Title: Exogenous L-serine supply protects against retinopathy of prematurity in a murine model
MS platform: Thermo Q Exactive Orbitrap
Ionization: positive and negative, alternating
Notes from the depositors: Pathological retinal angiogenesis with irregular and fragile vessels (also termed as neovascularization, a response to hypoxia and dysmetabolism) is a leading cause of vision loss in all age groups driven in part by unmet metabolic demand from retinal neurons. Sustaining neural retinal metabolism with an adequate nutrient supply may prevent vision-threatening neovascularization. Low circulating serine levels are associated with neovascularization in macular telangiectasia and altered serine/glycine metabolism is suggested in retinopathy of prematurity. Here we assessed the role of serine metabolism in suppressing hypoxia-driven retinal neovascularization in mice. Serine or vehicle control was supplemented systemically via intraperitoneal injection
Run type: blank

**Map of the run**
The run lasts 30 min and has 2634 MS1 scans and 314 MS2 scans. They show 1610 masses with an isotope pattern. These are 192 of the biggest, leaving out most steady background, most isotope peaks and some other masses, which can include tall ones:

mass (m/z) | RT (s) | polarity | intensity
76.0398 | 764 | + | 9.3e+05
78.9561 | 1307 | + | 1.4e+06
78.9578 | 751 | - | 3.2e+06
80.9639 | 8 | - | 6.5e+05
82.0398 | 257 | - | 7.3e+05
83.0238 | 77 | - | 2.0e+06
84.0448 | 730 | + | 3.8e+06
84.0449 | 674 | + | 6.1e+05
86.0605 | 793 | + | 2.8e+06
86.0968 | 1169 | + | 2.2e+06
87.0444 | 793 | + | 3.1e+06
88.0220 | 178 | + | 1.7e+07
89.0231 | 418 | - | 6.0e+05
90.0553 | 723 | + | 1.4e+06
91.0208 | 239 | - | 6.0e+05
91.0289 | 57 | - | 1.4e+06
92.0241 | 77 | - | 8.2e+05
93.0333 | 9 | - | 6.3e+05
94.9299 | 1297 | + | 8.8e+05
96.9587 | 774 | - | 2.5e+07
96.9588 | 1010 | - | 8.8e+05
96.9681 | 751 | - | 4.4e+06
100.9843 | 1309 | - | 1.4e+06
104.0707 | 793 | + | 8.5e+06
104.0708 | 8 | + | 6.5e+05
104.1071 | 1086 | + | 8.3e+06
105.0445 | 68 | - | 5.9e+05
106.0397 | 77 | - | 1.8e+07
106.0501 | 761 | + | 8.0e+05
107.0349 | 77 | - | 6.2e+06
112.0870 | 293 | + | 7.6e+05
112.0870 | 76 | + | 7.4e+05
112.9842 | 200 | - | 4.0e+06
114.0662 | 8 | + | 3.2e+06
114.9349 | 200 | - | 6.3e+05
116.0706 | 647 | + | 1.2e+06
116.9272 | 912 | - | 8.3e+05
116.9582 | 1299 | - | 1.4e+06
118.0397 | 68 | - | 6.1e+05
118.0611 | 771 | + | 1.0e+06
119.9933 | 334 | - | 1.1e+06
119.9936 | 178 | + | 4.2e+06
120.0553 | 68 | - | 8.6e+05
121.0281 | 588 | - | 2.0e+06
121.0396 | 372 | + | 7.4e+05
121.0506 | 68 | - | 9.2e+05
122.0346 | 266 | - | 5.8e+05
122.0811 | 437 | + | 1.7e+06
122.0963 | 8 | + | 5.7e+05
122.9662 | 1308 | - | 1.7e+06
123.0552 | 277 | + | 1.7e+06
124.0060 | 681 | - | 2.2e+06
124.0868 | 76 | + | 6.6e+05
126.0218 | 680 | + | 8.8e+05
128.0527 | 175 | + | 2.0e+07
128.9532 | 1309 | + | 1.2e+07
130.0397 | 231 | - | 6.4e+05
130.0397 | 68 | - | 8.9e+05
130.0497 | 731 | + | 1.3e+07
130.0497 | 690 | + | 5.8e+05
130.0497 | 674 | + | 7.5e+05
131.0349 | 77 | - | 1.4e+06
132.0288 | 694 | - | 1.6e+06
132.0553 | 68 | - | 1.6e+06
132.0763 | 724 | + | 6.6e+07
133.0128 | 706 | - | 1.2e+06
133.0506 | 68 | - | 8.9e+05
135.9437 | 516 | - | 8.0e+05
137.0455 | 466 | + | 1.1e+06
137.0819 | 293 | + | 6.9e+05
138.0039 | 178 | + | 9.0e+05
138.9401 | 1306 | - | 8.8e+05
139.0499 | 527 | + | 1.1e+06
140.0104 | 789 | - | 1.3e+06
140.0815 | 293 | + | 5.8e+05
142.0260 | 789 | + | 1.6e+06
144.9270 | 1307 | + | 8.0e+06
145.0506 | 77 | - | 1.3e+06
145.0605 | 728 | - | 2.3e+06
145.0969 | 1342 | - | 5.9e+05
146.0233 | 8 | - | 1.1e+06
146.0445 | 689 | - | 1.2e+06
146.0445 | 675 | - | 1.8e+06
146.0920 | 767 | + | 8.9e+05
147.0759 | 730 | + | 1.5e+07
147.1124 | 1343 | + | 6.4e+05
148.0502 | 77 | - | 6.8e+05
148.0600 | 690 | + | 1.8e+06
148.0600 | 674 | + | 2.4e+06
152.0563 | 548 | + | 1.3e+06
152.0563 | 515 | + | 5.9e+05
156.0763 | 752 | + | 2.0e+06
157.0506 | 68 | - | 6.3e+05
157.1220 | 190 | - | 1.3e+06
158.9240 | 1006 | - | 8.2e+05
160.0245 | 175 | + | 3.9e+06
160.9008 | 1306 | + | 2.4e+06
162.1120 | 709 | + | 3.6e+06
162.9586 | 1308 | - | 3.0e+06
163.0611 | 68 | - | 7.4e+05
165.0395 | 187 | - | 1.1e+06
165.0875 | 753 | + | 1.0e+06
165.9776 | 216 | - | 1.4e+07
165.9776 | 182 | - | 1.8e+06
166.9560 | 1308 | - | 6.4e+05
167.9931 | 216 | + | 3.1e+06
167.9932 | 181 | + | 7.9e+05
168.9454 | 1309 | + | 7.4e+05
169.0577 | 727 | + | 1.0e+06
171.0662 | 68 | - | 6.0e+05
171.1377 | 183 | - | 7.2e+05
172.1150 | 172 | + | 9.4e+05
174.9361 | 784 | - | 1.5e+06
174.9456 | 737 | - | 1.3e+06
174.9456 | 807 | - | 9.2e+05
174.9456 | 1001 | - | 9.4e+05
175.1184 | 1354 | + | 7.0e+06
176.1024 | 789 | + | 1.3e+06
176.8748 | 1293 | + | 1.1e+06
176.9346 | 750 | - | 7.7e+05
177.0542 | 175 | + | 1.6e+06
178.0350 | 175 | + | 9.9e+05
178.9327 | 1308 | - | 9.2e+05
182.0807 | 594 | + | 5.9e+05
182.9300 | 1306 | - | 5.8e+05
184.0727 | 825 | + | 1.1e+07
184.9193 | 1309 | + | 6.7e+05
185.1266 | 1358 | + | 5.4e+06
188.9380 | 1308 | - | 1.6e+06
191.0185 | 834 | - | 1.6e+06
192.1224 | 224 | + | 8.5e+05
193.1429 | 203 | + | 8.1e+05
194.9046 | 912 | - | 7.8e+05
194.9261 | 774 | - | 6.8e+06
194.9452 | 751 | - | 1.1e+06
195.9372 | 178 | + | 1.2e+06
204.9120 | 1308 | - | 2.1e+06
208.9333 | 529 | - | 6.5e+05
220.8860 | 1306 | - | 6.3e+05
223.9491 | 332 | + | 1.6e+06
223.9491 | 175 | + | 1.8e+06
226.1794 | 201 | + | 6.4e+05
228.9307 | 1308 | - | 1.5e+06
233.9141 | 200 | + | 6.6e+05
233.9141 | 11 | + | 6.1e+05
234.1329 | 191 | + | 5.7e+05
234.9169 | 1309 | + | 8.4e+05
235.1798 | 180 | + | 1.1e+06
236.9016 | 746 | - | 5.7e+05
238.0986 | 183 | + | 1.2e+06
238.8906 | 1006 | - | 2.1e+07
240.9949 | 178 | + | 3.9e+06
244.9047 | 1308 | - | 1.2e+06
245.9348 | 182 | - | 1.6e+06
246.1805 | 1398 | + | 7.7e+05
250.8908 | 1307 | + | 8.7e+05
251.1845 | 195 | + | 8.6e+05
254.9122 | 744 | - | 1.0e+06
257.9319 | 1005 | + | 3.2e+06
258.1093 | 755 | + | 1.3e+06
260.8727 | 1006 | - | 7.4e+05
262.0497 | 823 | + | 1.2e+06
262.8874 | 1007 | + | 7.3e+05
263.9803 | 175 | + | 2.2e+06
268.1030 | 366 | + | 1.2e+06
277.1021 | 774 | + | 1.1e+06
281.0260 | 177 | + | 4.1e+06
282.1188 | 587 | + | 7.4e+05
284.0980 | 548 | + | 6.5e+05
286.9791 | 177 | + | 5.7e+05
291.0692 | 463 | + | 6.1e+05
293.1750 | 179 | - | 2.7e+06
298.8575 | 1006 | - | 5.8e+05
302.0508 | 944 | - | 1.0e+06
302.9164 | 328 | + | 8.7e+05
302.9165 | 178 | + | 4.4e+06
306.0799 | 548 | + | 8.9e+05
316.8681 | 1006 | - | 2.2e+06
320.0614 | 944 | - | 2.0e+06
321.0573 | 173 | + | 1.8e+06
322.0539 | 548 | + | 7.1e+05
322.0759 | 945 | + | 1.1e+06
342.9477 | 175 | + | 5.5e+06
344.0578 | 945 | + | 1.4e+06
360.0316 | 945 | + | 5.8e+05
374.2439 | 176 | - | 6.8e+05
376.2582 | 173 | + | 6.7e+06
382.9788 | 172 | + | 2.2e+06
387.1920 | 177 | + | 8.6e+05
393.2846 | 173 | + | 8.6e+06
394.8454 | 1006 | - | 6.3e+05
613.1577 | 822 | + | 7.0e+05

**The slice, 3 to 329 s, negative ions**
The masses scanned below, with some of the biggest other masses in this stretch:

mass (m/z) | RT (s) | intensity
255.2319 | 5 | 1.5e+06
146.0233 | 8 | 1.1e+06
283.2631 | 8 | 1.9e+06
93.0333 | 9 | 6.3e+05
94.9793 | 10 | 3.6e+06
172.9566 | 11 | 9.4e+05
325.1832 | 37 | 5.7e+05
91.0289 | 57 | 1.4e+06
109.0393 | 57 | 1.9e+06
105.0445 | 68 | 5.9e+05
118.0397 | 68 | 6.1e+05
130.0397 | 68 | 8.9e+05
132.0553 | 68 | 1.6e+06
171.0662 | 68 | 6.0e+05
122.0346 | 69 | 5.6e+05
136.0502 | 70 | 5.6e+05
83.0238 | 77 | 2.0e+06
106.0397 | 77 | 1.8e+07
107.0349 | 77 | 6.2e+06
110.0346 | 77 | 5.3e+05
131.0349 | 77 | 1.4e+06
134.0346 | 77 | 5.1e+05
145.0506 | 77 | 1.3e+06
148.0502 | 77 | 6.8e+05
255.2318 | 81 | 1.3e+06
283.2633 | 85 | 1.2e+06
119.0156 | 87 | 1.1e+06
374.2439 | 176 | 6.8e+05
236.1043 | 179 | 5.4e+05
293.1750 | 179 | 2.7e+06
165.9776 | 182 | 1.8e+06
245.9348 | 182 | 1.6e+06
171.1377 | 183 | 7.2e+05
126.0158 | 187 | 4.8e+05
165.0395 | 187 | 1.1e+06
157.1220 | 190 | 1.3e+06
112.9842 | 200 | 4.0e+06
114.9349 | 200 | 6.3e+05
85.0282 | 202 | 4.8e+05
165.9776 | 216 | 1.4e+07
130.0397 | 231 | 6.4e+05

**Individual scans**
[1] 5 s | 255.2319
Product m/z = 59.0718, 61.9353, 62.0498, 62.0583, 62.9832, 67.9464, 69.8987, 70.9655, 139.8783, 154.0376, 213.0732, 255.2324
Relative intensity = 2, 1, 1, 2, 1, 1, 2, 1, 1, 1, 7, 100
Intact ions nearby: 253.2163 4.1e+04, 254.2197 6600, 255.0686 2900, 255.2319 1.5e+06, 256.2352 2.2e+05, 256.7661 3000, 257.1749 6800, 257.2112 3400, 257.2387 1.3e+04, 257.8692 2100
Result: Ion formula probably C16H31O2-.

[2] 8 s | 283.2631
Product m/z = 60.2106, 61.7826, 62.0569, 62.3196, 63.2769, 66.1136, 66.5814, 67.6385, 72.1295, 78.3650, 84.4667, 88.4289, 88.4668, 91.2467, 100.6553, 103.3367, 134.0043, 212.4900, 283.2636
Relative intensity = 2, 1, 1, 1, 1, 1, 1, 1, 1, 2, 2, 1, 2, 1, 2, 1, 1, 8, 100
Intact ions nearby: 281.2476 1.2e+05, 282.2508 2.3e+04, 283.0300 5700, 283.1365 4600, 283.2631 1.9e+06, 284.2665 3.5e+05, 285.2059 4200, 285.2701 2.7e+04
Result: Ion formula probably C18H35O2-. A better scan would help confirm this.

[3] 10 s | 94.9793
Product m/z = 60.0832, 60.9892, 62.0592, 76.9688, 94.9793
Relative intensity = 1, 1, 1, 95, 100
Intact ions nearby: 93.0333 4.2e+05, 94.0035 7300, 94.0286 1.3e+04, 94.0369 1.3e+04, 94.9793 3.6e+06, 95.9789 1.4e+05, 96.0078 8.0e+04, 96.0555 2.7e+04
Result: Likely inorganic or metal-containing ion.

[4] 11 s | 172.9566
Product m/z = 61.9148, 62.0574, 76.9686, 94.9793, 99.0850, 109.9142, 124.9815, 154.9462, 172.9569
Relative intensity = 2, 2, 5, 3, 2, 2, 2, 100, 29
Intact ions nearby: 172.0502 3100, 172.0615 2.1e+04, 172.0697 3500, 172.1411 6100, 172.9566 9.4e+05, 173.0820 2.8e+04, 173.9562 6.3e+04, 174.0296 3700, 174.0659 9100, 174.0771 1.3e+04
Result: Likely inorganic or metal-containing ion.

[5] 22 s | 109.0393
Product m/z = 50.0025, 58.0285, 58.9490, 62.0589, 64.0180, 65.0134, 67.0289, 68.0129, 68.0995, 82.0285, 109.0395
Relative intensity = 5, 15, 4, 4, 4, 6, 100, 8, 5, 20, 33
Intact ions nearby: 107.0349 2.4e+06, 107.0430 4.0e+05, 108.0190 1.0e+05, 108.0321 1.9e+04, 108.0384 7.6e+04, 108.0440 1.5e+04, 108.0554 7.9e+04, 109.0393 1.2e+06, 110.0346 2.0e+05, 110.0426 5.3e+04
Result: Losses from the precursor: HCN to 82.0285, C2H2O to 67.0289.

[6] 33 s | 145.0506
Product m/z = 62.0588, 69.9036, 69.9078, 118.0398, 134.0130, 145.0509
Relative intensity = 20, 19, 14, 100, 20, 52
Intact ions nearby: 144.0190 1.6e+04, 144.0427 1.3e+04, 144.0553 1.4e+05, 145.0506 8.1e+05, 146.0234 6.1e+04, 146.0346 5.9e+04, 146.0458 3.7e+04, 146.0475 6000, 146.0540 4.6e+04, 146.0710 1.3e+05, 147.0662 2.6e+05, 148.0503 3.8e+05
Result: Ion formula probably C6H9O4-. A better scan would help confirm this. Some main peaks are unassigned, so the spectrum may be mixed.

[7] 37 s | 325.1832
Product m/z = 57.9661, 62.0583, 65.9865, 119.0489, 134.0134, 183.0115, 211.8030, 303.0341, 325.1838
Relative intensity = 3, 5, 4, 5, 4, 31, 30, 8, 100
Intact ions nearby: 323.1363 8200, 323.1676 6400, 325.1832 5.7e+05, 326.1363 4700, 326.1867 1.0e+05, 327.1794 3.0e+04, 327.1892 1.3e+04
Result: Ion formula probably C18H29O3S-.

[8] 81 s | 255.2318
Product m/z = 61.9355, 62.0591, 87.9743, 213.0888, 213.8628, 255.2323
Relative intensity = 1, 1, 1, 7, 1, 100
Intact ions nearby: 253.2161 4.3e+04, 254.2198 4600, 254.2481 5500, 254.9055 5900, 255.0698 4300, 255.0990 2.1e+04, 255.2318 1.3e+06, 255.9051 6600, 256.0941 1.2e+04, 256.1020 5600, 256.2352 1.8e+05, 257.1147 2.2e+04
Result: Ion formula probably C16H31O2-.

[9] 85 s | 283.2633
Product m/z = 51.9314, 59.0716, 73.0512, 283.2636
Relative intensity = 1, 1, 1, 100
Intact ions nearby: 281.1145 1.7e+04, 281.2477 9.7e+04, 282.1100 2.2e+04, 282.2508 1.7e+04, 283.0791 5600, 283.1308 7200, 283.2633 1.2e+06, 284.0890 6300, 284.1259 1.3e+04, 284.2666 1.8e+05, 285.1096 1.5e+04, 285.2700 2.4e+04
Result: The ion is C18H35O2-.

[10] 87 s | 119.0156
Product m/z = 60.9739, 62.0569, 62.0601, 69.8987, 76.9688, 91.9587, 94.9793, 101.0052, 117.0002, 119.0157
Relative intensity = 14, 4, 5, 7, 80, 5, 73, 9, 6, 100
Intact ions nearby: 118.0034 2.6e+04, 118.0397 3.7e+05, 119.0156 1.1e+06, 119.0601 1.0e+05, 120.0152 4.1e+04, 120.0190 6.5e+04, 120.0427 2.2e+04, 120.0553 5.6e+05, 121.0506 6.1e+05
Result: Likely inorganic or metal-containing ion.

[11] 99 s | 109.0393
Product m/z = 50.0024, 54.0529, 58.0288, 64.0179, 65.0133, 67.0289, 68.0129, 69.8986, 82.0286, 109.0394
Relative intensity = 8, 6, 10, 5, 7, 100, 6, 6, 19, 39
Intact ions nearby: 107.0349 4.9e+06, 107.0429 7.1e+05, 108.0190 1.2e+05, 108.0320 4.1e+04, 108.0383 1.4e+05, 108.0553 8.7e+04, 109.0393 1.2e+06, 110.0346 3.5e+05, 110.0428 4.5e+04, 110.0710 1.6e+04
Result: Losses from the precursor: HCN to 82.0286, C2H2O to 67.0289.

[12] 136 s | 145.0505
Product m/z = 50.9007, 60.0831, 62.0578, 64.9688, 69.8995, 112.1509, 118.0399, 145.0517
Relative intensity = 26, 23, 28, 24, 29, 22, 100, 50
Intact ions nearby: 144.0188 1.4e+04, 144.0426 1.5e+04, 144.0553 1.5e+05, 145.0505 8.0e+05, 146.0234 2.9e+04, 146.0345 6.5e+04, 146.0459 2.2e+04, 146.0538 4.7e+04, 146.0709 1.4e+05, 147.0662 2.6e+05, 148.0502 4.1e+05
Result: Ion formula probably C6H9O4-. A better scan would help confirm this. Some main peaks are unassigned, so the spectrum may be mixed.

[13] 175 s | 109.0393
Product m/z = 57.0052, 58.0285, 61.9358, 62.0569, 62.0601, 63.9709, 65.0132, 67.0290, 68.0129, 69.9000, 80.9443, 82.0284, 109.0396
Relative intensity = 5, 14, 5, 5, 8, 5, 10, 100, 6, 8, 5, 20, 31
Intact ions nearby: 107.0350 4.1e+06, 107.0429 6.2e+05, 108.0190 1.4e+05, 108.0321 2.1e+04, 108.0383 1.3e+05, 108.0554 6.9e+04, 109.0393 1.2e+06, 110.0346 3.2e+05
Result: Losses from the precursor: HCN to 82.0284, C2H2O to 67.0290.

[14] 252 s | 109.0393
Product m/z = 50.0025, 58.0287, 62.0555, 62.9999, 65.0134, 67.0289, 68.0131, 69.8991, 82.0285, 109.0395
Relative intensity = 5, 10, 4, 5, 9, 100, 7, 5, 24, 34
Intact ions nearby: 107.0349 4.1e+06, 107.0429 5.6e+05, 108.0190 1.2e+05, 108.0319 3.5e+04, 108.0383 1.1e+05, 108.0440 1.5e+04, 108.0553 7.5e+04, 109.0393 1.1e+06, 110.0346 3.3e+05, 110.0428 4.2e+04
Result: Losses from the precursor: HCN to 82.0285, C2H2O to 67.0289.

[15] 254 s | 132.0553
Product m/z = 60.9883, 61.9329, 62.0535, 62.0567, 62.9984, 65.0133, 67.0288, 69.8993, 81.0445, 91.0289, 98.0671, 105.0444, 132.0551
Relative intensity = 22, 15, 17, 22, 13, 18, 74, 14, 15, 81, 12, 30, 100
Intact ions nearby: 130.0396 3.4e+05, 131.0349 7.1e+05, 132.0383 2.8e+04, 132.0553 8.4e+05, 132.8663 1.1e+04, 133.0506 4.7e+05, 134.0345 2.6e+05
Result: Losses from the precursor: HCN to 105.0444, H2S to 98.0671.

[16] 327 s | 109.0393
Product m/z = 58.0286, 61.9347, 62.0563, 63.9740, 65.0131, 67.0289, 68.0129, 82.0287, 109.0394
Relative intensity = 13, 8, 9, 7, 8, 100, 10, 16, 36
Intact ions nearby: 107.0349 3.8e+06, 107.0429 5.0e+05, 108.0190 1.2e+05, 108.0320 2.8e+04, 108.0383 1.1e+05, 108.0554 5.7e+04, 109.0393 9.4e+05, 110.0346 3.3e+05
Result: Losses from the precursor: HCN to 82.0287, C2H2O to 67.0289.

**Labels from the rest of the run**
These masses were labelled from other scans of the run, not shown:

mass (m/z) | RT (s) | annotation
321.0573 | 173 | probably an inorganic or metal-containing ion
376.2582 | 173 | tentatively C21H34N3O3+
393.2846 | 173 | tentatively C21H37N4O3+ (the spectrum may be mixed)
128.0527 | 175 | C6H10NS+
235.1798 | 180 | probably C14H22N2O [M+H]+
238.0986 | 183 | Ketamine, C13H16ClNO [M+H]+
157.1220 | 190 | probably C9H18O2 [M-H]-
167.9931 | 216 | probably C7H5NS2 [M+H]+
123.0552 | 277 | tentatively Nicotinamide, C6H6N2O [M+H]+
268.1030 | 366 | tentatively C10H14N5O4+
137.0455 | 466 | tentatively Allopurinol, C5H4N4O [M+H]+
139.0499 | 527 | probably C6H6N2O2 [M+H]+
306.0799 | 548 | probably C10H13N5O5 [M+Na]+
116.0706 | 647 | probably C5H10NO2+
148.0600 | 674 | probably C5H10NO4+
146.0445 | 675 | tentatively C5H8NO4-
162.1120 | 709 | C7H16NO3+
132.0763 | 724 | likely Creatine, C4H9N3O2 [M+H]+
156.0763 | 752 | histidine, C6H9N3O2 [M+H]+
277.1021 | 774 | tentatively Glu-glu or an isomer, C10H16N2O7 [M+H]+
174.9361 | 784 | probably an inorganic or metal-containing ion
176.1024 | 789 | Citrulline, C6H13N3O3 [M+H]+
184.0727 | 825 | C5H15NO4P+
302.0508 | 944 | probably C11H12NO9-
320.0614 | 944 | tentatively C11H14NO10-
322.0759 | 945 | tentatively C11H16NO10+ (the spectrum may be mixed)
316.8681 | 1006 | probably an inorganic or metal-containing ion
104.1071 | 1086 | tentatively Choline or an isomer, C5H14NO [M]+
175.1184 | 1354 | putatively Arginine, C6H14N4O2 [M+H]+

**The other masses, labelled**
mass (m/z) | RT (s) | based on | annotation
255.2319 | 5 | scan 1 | tentatively C16H31O2-
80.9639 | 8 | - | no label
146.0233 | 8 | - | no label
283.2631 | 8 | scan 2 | tentatively C18H35O2-
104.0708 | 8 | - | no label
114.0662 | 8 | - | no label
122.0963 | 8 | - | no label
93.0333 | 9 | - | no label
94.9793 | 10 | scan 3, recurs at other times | probably an inorganic or metal-containing ion (perhaps background, or a peak's tail)
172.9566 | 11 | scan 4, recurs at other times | probably an inorganic or metal-containing ion (perhaps background, or a peak's tail)
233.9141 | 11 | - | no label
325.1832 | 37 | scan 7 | tentatively C18H29O3S-
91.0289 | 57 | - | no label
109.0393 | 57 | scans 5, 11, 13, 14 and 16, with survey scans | probably an isotope peak of 106.0397
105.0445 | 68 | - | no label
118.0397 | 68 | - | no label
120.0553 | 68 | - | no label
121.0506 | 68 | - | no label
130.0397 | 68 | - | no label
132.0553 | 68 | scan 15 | no label
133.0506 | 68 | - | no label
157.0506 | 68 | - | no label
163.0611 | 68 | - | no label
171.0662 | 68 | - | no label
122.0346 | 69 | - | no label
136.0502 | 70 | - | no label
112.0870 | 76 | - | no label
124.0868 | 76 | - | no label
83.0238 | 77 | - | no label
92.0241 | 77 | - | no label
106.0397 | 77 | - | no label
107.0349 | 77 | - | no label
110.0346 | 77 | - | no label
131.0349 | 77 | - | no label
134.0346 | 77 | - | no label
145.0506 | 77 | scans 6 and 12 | tentatively C6H9O4- (the spectrum may be mixed)
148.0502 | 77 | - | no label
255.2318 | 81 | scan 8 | tentatively C16H31O2-
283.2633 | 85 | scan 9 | probably C18H35O2-
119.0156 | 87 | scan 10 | probably an inorganic or metal-containing ion
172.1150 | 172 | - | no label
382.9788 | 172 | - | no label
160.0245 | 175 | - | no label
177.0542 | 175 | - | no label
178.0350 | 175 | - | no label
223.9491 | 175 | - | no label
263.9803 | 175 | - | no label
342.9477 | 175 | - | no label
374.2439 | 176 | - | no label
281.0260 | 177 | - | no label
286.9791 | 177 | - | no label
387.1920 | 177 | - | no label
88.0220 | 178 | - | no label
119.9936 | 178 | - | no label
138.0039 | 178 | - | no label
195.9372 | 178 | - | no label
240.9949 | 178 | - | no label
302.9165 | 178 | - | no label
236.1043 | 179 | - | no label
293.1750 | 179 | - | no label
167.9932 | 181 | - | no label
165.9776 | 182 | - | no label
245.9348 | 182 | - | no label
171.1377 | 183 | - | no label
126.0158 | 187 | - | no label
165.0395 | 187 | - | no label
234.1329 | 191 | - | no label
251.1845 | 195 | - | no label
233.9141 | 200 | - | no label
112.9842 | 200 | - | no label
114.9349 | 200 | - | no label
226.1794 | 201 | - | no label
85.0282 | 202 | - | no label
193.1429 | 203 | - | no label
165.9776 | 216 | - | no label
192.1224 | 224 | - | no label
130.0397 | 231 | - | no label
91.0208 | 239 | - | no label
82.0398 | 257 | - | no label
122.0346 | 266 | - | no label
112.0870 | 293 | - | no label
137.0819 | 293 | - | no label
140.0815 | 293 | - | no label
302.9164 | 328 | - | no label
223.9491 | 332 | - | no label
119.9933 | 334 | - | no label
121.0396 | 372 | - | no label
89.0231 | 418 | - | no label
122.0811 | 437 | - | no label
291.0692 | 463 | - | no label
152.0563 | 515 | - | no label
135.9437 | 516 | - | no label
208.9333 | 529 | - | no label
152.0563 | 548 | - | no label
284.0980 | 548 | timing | probably [M+H]+ of the molecule that gives 306.0799 (C10H13N5O5)
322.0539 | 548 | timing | probably [M+K]+ of the molecule that gives 306.0799 (C10H13N5O5)
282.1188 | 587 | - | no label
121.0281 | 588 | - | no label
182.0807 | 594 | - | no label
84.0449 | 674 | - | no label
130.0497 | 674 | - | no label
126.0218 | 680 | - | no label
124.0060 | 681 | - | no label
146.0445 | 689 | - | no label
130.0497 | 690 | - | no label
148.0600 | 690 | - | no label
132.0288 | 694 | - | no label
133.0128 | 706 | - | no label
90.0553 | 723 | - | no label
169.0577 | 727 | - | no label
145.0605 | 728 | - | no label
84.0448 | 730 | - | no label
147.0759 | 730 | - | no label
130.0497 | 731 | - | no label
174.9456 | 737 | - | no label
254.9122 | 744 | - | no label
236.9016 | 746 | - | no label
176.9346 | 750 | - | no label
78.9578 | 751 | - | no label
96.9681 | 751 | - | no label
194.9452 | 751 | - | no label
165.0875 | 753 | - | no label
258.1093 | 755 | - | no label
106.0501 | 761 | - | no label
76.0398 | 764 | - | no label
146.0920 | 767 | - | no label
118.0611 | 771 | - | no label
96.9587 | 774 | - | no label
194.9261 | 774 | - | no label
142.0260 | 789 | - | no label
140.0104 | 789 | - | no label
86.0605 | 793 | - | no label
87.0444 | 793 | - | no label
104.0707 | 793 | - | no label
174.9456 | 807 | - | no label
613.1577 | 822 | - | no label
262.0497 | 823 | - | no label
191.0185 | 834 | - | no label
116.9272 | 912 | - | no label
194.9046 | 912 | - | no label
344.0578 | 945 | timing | probably [M+Na]+ of the molecule that gives 322.0759 (tentatively C11H15NO10)
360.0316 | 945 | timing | probably [M+K]+ of the molecule that gives 322.0759 (tentatively C11H15NO10)
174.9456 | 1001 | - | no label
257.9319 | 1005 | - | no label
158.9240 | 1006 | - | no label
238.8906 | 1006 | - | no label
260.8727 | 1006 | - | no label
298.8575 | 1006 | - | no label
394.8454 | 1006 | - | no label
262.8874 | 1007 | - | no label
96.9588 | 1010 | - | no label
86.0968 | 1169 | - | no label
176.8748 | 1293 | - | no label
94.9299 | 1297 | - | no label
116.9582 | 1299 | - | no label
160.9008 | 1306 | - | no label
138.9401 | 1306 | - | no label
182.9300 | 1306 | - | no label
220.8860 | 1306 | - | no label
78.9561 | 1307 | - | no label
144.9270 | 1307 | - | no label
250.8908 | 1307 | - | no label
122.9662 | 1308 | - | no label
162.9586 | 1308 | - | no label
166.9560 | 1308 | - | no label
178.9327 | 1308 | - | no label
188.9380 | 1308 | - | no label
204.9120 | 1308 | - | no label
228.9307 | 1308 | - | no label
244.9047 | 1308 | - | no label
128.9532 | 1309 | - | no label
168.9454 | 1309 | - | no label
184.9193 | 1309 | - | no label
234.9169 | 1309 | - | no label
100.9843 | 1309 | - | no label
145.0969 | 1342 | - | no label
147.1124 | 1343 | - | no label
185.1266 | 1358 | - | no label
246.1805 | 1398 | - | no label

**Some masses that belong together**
- At 548 s, 3 masses probably come from one molecule, C10H13N5O5: 306.0799 [M+Na]+, 284.0980 [M+H]+ and 322.0539 [M+K]+.
- At 945 s, 3 masses probably come from one molecule, C11H15NO10: 322.0759 [M+H]+, 344.0578 [M+Na]+ and 360.0316 [M+K]+.